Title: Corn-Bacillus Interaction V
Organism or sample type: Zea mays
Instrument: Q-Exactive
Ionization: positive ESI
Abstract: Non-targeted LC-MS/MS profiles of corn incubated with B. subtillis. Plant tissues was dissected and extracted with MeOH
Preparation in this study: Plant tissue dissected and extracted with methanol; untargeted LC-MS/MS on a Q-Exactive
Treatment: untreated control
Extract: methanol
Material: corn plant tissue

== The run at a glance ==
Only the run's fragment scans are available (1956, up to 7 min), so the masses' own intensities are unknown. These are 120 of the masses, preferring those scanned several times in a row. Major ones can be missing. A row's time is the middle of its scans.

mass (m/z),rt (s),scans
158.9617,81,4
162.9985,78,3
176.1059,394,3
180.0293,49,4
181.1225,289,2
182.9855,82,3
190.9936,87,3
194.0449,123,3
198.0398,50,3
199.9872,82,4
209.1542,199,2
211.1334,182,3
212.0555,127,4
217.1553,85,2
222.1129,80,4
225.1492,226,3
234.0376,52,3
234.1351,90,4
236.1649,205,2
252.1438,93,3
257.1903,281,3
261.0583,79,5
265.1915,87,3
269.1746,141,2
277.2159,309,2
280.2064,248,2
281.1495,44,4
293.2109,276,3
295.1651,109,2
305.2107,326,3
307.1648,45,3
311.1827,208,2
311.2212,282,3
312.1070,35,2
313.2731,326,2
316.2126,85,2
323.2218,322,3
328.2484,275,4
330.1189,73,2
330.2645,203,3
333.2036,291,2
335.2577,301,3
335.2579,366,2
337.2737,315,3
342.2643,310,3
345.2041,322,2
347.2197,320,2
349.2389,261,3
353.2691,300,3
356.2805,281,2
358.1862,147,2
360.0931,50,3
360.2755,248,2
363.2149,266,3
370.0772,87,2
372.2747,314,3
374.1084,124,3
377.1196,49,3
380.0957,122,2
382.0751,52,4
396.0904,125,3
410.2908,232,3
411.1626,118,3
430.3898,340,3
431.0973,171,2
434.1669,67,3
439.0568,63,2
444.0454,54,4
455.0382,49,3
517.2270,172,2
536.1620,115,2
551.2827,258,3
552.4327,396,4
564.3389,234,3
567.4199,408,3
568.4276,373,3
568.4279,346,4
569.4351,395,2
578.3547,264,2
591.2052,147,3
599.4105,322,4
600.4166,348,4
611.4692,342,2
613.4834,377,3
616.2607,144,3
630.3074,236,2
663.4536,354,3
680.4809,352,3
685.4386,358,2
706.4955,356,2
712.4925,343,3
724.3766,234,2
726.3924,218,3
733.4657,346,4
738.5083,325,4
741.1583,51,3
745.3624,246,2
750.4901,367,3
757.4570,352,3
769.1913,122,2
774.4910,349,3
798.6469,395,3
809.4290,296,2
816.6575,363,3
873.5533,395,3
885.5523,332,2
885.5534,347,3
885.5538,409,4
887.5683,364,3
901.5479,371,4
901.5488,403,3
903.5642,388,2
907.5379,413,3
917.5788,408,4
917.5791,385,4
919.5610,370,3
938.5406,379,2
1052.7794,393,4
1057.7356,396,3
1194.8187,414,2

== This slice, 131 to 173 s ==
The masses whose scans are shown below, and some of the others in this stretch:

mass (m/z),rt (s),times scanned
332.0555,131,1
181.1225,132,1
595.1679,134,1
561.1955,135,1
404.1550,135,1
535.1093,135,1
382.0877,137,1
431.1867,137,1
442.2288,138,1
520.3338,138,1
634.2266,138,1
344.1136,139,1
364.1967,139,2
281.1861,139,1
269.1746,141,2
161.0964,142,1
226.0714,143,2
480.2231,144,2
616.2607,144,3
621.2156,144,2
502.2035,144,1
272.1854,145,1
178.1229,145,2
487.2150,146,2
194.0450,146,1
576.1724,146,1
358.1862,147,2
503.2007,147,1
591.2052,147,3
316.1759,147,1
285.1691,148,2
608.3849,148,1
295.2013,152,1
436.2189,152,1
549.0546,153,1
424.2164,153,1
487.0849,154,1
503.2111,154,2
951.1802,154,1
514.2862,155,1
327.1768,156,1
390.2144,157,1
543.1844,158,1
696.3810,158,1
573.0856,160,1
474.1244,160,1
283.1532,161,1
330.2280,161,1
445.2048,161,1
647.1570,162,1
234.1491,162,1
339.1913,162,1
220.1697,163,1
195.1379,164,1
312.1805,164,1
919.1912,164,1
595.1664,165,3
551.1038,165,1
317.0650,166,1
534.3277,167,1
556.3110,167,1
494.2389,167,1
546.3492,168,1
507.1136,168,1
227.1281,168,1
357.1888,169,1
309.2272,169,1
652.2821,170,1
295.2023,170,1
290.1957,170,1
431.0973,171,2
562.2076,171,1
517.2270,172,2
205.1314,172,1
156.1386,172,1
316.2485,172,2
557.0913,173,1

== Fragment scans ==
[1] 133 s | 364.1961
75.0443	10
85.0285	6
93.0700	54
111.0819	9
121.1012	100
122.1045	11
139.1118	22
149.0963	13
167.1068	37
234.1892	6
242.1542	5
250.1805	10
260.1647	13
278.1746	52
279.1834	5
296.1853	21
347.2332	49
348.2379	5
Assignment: The ion is C16H30NO8+.
Fragment ions: 75.0443 C3H7O2+ | 85.0285 C4H5O2+ | 93.0700 C7H9+ | 139.1118 C9H15O+ | 149.0963 C10H13O+ | 167.1068 C10H15O2+ | 250.1805 C15H24NO2+

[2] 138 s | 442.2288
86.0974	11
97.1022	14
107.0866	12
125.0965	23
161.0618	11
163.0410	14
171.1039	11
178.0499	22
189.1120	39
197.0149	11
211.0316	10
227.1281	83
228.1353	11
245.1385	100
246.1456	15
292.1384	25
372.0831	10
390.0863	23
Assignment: The ion is C18H36NO11+.
Fragment ions: 97.1022 C7H13+ | 107.0866 C8H11+ | 125.0965 C8H13O+ | 171.1039 C12H13N+• | 178.0499 C9H8NO3+ | 189.1120 C9H17O4+ | 227.1281 C12H19O4+ | 245.1385 C12H21O5+ | 292.1384 C12H22NO7+

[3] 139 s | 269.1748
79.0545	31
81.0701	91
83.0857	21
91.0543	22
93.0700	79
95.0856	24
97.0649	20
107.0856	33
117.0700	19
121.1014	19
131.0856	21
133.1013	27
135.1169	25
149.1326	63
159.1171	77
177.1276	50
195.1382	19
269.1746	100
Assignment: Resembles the [M+H]+ spectrum of 1,4-dioxacyclohexadecane-5,16-dione (O=C1CCCCCCCCCCC(=O)OCCO1, m/z 257.1747); the precursor differs by +C. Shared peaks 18, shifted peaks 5. So [M+H]+ of C15H24O4. Treat the relationship as a lead only.
Fragment ions: 79.0545 C6H7+ | 81.0701 C6H9+ | 83.0857 C6H11+ | 91.0543 C7H7+ | 93.0700 C7H9+ | 95.0856 C7H11+ | 97.0649 C6H9O+ | 107.0856 C8H11+ | 117.0700 C9H9+ | 131.0856 C10H11+ | 135.1169 C10H15+ | 149.1326 C11H17+ | 159.1171 C12H15+ | 177.1276 C12H17O+ (C3H8O3 lost) | 195.1382 C12H19O2+ (C3H6O2 lost) | 269.1746 C15H25O4+ (precursor)

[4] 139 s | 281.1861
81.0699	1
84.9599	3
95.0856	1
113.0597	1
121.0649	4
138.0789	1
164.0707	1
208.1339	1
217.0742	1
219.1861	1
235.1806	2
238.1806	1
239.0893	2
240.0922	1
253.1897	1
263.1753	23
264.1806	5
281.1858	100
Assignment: C15H25N2O3+; most likely C15H24N2O3 as [M+H]+. No structure assigned.
Fragment ions: 81.0699 C6H9+ | 121.0649 C8H9O+ | 164.0707 C9H10NO2+ | 208.1339 C12H18NO2+ (C3H7NO lost) | 235.1806 C14H23N2O+ (CH2O2 lost) | 263.1753 C15H23N2O2+ (H2O lost) | 281.1858 C15H25N2O3+ (precursor)

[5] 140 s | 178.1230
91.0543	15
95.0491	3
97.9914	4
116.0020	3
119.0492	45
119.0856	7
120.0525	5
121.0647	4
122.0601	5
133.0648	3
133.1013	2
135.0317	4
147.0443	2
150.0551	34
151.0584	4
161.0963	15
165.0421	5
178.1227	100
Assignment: The ion is C11H16NO+.
Fragment ions: 91.0543 C7H7+ (C4H9NO lost) | 95.0491 C6H7O+ (C5H9N lost) | 119.0492 C8H7O+ (C3H9N lost) | 119.0856 C9H11+ (C2H5NO lost) | 121.0647 C8H9O+ (C3H7N lost) | 122.0601 C7H8NO+ (C4H8 lost) | 133.0648 C9H9O+ (C2H7N lost) | 161.0963 C11H13O+ (NH3 lost) | 178.1227 C11H16NO+ (precursor)

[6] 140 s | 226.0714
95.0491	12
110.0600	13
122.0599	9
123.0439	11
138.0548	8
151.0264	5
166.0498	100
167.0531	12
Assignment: Tentative: HDMBOA (C10H11NO5, [M+H]+), COc1ccc2c(c1)OC(O)C(=O)N2OC, or a close isomer.
Fragment ions: 110.0600 C6H8NO+ | 122.0599 C7H8NO+ | 138.0548 C7H8NO2+ (C3H4O3 lost) | 166.0498 C8H8NO3+ (C2H4O2 lost)

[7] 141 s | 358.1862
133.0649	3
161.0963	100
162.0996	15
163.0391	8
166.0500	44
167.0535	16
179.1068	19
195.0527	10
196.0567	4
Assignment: The ion is C17H28NO7+.
Fragment ions: 161.0963 C11H13O+ | 163.0391 C9H7O3+ | 166.0500 C8H8NO3+ | 179.1068 C11H15O2+ | 195.0527 C9H9NO4+•

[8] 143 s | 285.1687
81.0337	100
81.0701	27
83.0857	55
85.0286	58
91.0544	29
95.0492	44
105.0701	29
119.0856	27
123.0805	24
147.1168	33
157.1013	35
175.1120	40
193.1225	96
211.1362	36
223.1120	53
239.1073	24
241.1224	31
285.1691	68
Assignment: The ion is C15H25O5+.
Structure candidates for C15H24O5 [M+H]+, most likely first: O=C(CCCCCCCc1ccco1)OCC(O)CO (in silico) 0.11 | CCC=CCC1C(=O)CCC1CC(=O)OCC(O)CO 0.10 | something else 0.79
Fragment ions: 81.0337 C5H5O+ | 81.0701 C6H9+ | 83.0857 C6H11+ | 85.0286 C4H5O2+ | 91.0544 C7H7+ | 95.0492 C6H7O+ | 105.0701 C8H9+ | 119.0856 C9H11+ | 123.0805 C8H11O+ | 147.1168 C11H15+ | 157.1013 C12H13+ | 175.1120 C12H15O+ | 193.1225 C12H17O2+ (C3H8O3 lost) | 285.1691 C15H25O5+ (precursor)

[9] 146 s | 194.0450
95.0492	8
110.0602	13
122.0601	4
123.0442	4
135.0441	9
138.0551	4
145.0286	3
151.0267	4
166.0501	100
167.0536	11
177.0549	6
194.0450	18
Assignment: The ion is C9H8NO4+.
Fragment ions: 95.0492 C6H7O+ (C3HNO3 lost) | 110.0602 C6H8NO+ (C3O3 lost) | 122.0601 C7H8NO+ (C2O3 lost) | 123.0442 C7H7O2+ (C2HNO2 lost) | 135.0441 C8H7O2+ (CHNO2 lost) | 138.0551 C7H8NO2+ (C2O2 lost) | 166.0501 C8H8NO3+ (CO lost) | 194.0450 C9H8NO4+ (precursor)

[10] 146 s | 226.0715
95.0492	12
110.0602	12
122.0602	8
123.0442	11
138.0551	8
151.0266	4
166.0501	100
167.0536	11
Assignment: The ion is C10H12NO5+.
Fragment ions: 95.0492 C6H7O+ | 110.0602 C6H8NO+ | 122.0602 C7H8NO+ | 123.0442 C7H7O2+ | 138.0551 C7H8NO2+ (C3H4O3 lost) | 166.0501 C8H8NO3+ (C2H4O2 lost)

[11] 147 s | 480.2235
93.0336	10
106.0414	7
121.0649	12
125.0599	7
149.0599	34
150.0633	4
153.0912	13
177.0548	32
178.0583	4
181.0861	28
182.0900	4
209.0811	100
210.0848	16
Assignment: C24H34NO9+; most likely C24H30O9 as [M+NH4]+. No structure assigned.
Fragment ions: 93.0336 C6H5O+ | 121.0649 C8H9O+ | 125.0599 C7H9O2+ | 149.0599 C9H9O2+ | 153.0912 C9H13O2+ | 177.0548 C10H9O3+ | 181.0861 C10H13O3+ | 209.0811 C11H13O4+

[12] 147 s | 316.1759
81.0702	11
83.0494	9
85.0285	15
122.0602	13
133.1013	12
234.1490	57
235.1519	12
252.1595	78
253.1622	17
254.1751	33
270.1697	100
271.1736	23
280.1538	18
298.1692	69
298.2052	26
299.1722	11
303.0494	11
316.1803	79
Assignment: Losses from the precursor: 2 H2O to 280.1538, CH2O2 to 270.1697, CH2O2 + H2O to 252.1595. Small ions: 122.0602 C7H8NO+, 85.0285 C4H5O2+, 83.0494 C5H7O+, 81.0702 C6H9+.

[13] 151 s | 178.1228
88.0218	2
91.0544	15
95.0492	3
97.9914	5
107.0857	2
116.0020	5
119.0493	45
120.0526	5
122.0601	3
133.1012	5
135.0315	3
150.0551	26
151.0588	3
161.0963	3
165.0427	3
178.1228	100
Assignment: The ion is C11H16NO+.
Fragment ions: 91.0544 C7H7+ (C4H9NO lost) | 95.0492 C6H7O+ (C5H9N lost) | 107.0857 C8H11+ (C3H5NO lost) | 119.0493 C8H7O+ (C3H9N lost) | 122.0601 C7H8NO+ (C4H8 lost) | 161.0963 C11H13O+ (NH3 lost) | 178.1228 C11H16NO+ (precursor)

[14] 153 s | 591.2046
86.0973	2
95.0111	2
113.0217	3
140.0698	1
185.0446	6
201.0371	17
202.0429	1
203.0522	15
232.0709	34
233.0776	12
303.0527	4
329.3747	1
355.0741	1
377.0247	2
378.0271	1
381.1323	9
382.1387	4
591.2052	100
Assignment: C27H36NaO13+; most likely C27H36O13 as [M+Na]+. No structure assigned.
Structure candidates for C27H36O13 [M+Na]+, most likely first: Guaiacylglycerol beta-sinapyl ether 7-O-glucoside, COc1cc(C(OC2OC(CO)C(O)C(O)C2O)C(CO)Oc2c(OC)cc(C=CCO)cc2OC)ccc1O 0.46 | COc1cc(C=CCO)ccc1OC(CO)C(OC1OC(CO)C(O)C(O)C1O)c1cc(OC)c(O)c(OC)c1 0.13 | Citrusin B, COc1cc(C(O)C(CO)Oc2c(OC)cc(C=CCO)cc2OC)ccc1OC1OC(CO)C(O)C(O)C1O 0.06 | something else 0.35
Fragment ions: 95.0111 C3H4NaO2+ | 113.0217 C3H6NaO3+ | 185.0446 C8H9O5+ | 201.0371 C6H10NaO6+ | 203.0522 C6H12NaO6+ | 232.0709 C11H13NaO4+• | 233.0776 C11H14NaO4+ | 381.1323 C20H22NaO6+ | 591.2052 C27H36NaO13+ (precursor)

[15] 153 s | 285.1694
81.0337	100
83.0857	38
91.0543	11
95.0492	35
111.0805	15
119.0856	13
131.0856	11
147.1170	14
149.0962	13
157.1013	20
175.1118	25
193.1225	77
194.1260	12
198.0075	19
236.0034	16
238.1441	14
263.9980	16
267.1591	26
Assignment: C15H25O5+; most likely C15H24O5 as [M+H]+. No structure assigned.
Structure candidates for C15H24O5 [M+H]+, most likely first: O=C(CCCCCCCc1ccco1)OCC(O)CO (in silico) 0.11 | something else 0.89
Fragment ions: 81.0337 C5H5O+ | 83.0857 C6H11+ | 91.0543 C7H7+ | 95.0492 C6H7O+ | 111.0805 C7H11O+ | 119.0856 C9H11+ | 131.0856 C10H11+ | 147.1170 C11H15+ | 149.0962 C10H13O+ | 157.1013 C12H13+ | 175.1118 C12H15O+ | 193.1225 C12H17O2+ (C3H8O3 lost) | 267.1591 C15H23O4+ (H2O lost)

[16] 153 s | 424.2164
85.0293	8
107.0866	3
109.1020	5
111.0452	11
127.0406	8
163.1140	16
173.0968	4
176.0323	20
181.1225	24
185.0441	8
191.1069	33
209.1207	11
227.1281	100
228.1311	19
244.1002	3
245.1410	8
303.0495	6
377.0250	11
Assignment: C18H34NO10+; most likely C18H30O10 as [M+NH4]+. No structure assigned.
Fragment ions: 85.0293 C4H5O2+ | 109.1020 C8H13+ | 181.1225 C11H17O2+ | 185.0441 C8H9O5+ | 191.1069 C12H15O2+ | 209.1207 C15H15N+• | 227.1281 C12H19O4+

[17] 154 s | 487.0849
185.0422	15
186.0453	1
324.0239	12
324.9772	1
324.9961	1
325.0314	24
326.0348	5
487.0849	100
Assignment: The ion is C21H20NaO12+. Likely class: Flavonoids.
Fragment ions: 185.0422 C6H10NaO5+ | 324.0239 C15H9NaO7+• | 325.0314 C15H10NaO7+ | 487.0849 C21H20NaO12+ (precursor)

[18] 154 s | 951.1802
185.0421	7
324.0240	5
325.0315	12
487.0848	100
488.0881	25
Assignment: The ion is C42H40NaO24+.
Fragment ions: 185.0421 C6H10NaO5+ | 325.0315 C15H10NaO7+ | 487.0848 C21H20NaO12+

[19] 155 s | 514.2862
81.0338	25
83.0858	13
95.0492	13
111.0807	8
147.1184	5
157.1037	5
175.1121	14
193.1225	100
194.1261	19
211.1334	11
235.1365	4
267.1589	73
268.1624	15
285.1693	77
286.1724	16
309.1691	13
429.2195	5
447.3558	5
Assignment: C22H44NO12+; most likely C22H40O12 as [M+NH4]+. No structure assigned.
Fragment ions: 81.0338 C5H5O+ | 83.0858 C6H11+ | 95.0492 C6H7O+ | 111.0807 C7H11O+ | 175.1121 C12H15O+ | 193.1225 C12H17O2+ | 211.1334 C12H19O3+ | 267.1589 C15H23O4+

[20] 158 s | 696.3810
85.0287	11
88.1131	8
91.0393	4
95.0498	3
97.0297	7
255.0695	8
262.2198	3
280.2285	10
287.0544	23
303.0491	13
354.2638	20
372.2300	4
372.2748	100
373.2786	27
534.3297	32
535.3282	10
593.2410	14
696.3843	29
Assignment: Losses from the precursor: C6H10O5 to 534.3297, C12H20O10 to 372.2748. Small ions: 85.0287 C4H5O2+.

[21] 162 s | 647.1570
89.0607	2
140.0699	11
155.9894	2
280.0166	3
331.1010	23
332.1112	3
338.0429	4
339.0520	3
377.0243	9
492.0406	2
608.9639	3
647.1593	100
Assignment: [M+Na]+ of C28H32O16: isorhamnetin-3-O-rutinoside, COc1cc(-c2oc3cc(O)cc(O)c3c(=O)c2OC2OC(COC3OC(C)C(O)C(O)C3O)C(O)C(O)C2O)ccc1O, or an isomer much like it.
Structure candidates for C28H32O16 [M+Na]+, most likely first: isorhamnetin-3-O-rutinoside, COc1cc(-c2oc3cc(O)cc(O)c3c(=O)c2OC2OC(COC3OC(C)C(O)C(O)C3O)C(O)C(O)C2O)ccc1O 0.37 | Isorhamnetin 3-O-neohesperidoside, COc1cc(-c2oc3cc(O)cc(O)c3c(=O)c2OC2OC(CO)C(O)C(O)C2OC2OC(C)C(O)C(O)C2O)ccc1O 0.07 | 7-O-Methylrutin, COc1cc(O)c2c(=O)c(OC3OC(COC4OC(C)C(O)C(O)C4O)C(O)C(O)C3O)c(-c3ccc(O)c(O)c3)oc2c1 0.06 | Azaleatin 3-rutinoside, COc1cc(O)cc2oc(-c3ccc(O)c(O)c3)c(OC3OC(COC4OC(C)C(O)C(O)C4O)C(O)C(O)C3O)c(=O)c12 0.04 | something else 0.46
Fragment ions: 89.0607 C4H9O2+ | 332.1112 C14H20O9+• | 338.0429 C18H10O7+• | 647.1593 C28H32NaO16+ (precursor)

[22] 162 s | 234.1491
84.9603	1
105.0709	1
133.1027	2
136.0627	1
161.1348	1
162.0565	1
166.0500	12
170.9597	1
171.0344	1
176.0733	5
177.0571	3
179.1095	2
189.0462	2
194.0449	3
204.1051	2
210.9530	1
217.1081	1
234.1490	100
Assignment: Ion formula probably C14H20NO2+. Another ion of the same compound would help confirm this.

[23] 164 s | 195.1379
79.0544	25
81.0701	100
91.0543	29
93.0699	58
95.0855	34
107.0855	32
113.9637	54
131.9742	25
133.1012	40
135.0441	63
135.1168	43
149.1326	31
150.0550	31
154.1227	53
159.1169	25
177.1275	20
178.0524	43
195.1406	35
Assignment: The ion is C12H19O2+.
Fragment ions: 79.0544 C6H7+ | 81.0701 C6H9+ | 91.0543 C7H7+ | 93.0699 C7H9+ | 95.0855 C7H11+ | 107.0855 C8H11+ (C4H8O2 lost) | 135.1168 C10H15+ (C2H4O2 lost) | 149.1326 C11H17+ (CH2O2 lost) | 159.1169 C12H15+ (2 H2O lost) | 177.1275 C12H17O+ (H2O lost)

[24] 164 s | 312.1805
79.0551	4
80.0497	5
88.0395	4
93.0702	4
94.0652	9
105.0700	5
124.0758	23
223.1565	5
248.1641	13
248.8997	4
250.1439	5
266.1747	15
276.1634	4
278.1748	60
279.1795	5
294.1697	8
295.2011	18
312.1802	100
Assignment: Best formula C16H25NO5 as [M+H]+; not identified further.
Fragment ions: 79.0551 C6H7+ | 80.0497 C5H6N+ | 88.0395 C3H6NO2+ | 93.0702 C7H9+ | 94.0652 C6H8N+ | 105.0700 C8H9+ | 124.0758 C7H10NO+ | 248.1641 C15H22NO2+ (CH2O2 + H2O lost) | 250.1439 C14H20NO3+ (C2H6O2 lost) | 266.1747 C15H24NO3+ (CH2O2 lost) | 294.1697 C16H24NO4+ (H2O lost) | 312.1802 C16H26NO5+ (precursor)

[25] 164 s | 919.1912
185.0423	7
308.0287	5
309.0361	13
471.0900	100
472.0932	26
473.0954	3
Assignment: The ion is C42H40NaO22+.
Fragment ions: 185.0423 C6H10NaO5+ | 309.0361 C15H10NaO6+ | 471.0900 C21H20NaO11+

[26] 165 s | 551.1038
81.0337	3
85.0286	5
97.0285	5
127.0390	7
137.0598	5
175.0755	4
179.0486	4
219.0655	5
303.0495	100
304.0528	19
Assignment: C24H23O15+; most likely C24H22O15 as [M+H]+. No structure assigned. Likely class: Flavonoids.
Fragment ions: 85.0286 C4H5O2+ | 97.0285 C5H5O2+ | 127.0390 C6H7O3+ | 137.0598 C8H9O2+ | 175.0755 C11H11O2+ | 219.0655 C12H11O4+ | 303.0495 C15H11O7+

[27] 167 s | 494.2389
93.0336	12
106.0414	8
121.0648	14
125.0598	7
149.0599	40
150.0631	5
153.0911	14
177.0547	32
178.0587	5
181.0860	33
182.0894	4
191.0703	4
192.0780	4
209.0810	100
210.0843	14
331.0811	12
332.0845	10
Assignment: C25H36NO9+; most likely C25H32O9 as [M+NH4]+. No structure assigned.
Structure candidates for C25H32O9 [M+NH4]+, most likely first: COc1cc(C(OC(C)=O)C(C)Oc2c(OC)cc(C=CCO)cc2OC)cc(OC)c1OC 0.12 | something else 0.88
Fragment ions: 93.0336 C6H5O+ | 121.0648 C8H9O+ | 125.0598 C7H9O2+ | 149.0599 C9H9O2+ | 153.0911 C9H13O2+ | 177.0547 C10H9O3+ | 181.0860 C10H13O3+ | 191.0703 C11H11O3+ | 209.0810 C11H13O4+

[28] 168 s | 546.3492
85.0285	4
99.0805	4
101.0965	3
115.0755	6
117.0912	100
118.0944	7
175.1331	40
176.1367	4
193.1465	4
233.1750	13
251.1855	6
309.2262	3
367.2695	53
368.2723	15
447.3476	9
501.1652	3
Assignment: C24H52NO12+; most likely C24H48O12 as [M+NH4]+. No structure assigned.
Structure candidates for C24H48O12 [M+NH4]+, most likely first: CC(CO)OCC(C)OCC(C)OCC(C)OCC(C)OCC(C)OC1OC(CO)C(O)C(O)C1O (in silico) 0.08 | CC(O)COC(C)COC(C)COC(C)COC(C)COC(C)COC1OC(CO)C(O)C(O)C1O (in silico) 0.08 | something else 0.84
Fragment ions: 85.0285 C4H5O2+ | 99.0805 C6H11O+ | 115.0755 C6H11O2+ | 117.0912 C6H13O2+ | 175.1331 C9H19O3+ | 233.1750 C12H25O4+ | 251.1855 C12H27O5+ | 367.2695 C18H39O7+

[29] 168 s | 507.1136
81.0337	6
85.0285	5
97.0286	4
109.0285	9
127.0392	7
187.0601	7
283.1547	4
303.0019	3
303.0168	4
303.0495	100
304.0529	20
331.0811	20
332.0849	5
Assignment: Level 3: C23H22O13 | [M+H]+ | Quercetin-3-O-glucosyl-6''-acetate or isomer | CC(=O)OCC1OC(Oc2c(-c3ccc(O)c(O)c3)oc3cc(O)cc(O)c3c2=O)C(O)C(O)C1O.
Fragment ions: 81.0337 C5H5O+ | 85.0285 C4H5O2+ | 97.0286 C5H5O2+ | 109.0285 C6H5O2+ | 127.0392 C6H7O3+ | 187.0601 C8H11O5+ | 303.0495 C15H11O7+

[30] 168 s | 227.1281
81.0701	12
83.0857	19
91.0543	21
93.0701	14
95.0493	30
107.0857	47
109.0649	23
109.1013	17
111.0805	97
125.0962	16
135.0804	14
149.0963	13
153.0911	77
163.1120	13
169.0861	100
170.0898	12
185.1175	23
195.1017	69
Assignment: The ion is C12H19O4+.
Fragment ions: 81.0701 C6H9+ | 83.0857 C6H11+ | 91.0543 C7H7+ | 93.0701 C7H9+ | 95.0493 C6H7O+ | 107.0857 C8H11+ | 109.0649 C7H9O+ | 109.1013 C8H13+ | 111.0805 C7H11O+ | 125.0962 C8H13O+ | 135.0804 C9H11O+ (C3H8O3 lost) | 149.0963 C10H13O+ (C2H6O3 lost) | 153.0911 C9H13O2+ (C3H6O2 lost) | 163.1120 C11H15O+ (CH2O2 + H2O lost) | 169.0861 C9H13O3+ (C3H6O lost) | 185.1175 C10H17O3+ (C2H2O lost) | 195.1017 C11H15O3+ (CH4O lost)

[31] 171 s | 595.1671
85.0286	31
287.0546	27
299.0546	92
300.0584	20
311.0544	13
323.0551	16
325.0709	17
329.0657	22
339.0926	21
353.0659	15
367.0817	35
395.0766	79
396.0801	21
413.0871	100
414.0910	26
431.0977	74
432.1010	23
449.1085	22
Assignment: The ion is C27H31O15+.
Fragment ions: 85.0286 C4H5O2+ | 287.0546 C15H11O6+ | 299.0546 C16H11O6+ | 311.0544 C17H11O6+ | 323.0551 C18H11O6+ | 325.0709 C18H13O6+ | 329.0657 C17H13O7+ | 339.0926 C12H19O11+ | 353.0659 C19H13O7+ | 367.0817 C20H15O7+ | 413.0871 C21H17O9+ | 431.0977 C21H19O10+ | 449.1085 C21H21O11+

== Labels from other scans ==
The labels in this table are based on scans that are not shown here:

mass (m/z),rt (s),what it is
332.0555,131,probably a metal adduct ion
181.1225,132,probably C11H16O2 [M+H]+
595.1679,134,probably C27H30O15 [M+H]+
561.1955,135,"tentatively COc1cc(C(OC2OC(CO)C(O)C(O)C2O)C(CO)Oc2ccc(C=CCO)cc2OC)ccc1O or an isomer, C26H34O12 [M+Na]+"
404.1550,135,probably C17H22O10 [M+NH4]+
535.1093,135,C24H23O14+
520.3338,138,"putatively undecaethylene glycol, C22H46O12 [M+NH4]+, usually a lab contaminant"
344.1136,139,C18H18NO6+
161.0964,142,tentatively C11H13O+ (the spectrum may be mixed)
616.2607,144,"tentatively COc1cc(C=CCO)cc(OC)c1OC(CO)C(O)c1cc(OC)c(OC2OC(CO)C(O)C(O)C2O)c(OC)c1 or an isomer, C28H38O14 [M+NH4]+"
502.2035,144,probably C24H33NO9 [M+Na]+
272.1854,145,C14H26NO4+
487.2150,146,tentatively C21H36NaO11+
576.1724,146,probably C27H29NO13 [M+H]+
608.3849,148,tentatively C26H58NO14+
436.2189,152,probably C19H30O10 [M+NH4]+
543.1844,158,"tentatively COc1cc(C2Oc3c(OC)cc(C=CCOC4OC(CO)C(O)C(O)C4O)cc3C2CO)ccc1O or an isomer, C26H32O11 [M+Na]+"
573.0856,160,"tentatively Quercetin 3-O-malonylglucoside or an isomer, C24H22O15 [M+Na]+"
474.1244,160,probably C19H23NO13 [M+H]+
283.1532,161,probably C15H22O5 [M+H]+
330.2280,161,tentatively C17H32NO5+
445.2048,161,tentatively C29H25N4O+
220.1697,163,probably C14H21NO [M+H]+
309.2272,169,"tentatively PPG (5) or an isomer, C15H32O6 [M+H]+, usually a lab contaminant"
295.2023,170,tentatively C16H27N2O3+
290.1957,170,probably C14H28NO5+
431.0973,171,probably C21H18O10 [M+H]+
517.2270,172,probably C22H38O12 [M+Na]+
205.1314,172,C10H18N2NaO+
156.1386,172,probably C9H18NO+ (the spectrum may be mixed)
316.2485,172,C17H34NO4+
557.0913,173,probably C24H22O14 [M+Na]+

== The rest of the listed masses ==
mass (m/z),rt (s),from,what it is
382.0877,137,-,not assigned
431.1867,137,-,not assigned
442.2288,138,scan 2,C18H36NO11+
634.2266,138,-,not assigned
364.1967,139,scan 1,C16H30NO8+
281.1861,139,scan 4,probably C15H24N2O3 [M+H]+
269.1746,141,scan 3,probably C15H24O4 [M+H]+
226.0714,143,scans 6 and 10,"tentatively HDMBOA or an isomer, C10H11NO5 [M+H]+"
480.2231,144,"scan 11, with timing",probably [M+H]+ of the molecule that gives 502.2035 (C24H33NO9)
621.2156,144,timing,probably [M+Na]+ of the molecule that gives 616.2607 (C28H38O14)
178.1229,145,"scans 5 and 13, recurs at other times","C11H16NO+ (perhaps background, or a peak's tail)"
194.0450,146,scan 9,C9H8NO4+
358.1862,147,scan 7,C17H28NO7+
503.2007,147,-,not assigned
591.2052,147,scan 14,probably C27H36O13 [M+Na]+
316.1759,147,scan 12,not assigned
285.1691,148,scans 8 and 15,probably C15H24O5 [M+H]+
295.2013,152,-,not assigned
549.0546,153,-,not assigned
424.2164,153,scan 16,probably C18H30O10 [M+NH4]+
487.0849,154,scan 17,C21H20NaO12+
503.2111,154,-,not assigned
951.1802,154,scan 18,C42H40NaO24+
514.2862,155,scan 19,probably C22H40O12 [M+NH4]+
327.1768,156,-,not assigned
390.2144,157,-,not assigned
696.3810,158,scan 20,not assigned
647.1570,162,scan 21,"isorhamnetin-3-O-rutinoside or an isomer, C28H32O16 [M+Na]+"
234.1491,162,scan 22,tentatively C14H20NO2+
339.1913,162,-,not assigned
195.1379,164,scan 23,C12H19O2+
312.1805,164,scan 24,probably C16H25NO5 [M+H]+
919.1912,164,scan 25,C42H40NaO22+
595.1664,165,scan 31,C27H31O15+
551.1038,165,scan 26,probably C24H22O15 [M+H]+
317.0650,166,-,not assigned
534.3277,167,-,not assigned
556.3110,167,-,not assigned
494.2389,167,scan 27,probably C25H32O9 [M+NH4]+
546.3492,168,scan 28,probably C24H48O12 [M+NH4]+
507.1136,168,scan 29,"tentatively Quercetin-3-O-glucosyl-6''-acetate or an isomer, C23H22O13 [M+H]+"
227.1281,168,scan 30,C12H19O4+
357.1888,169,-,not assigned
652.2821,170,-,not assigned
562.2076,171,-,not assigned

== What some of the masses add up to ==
- At 144 s, 2 masses probably come from one molecule, tentatively COc1cc(C=CCO)cc(OC)c1OC(CO)C(O)c1cc(OC)c(OC2OC(CO)C(O)C(O)C2O)c(OC)c1 or an isomer (C28H38O14): 616.2607 [M+NH4]+ and 621.2156 [M+Na]+.
- At 144 s, 2 masses probably come from one molecule, C24H33NO9: 502.2035 [M+Na]+ and 480.2231 [M+H]+.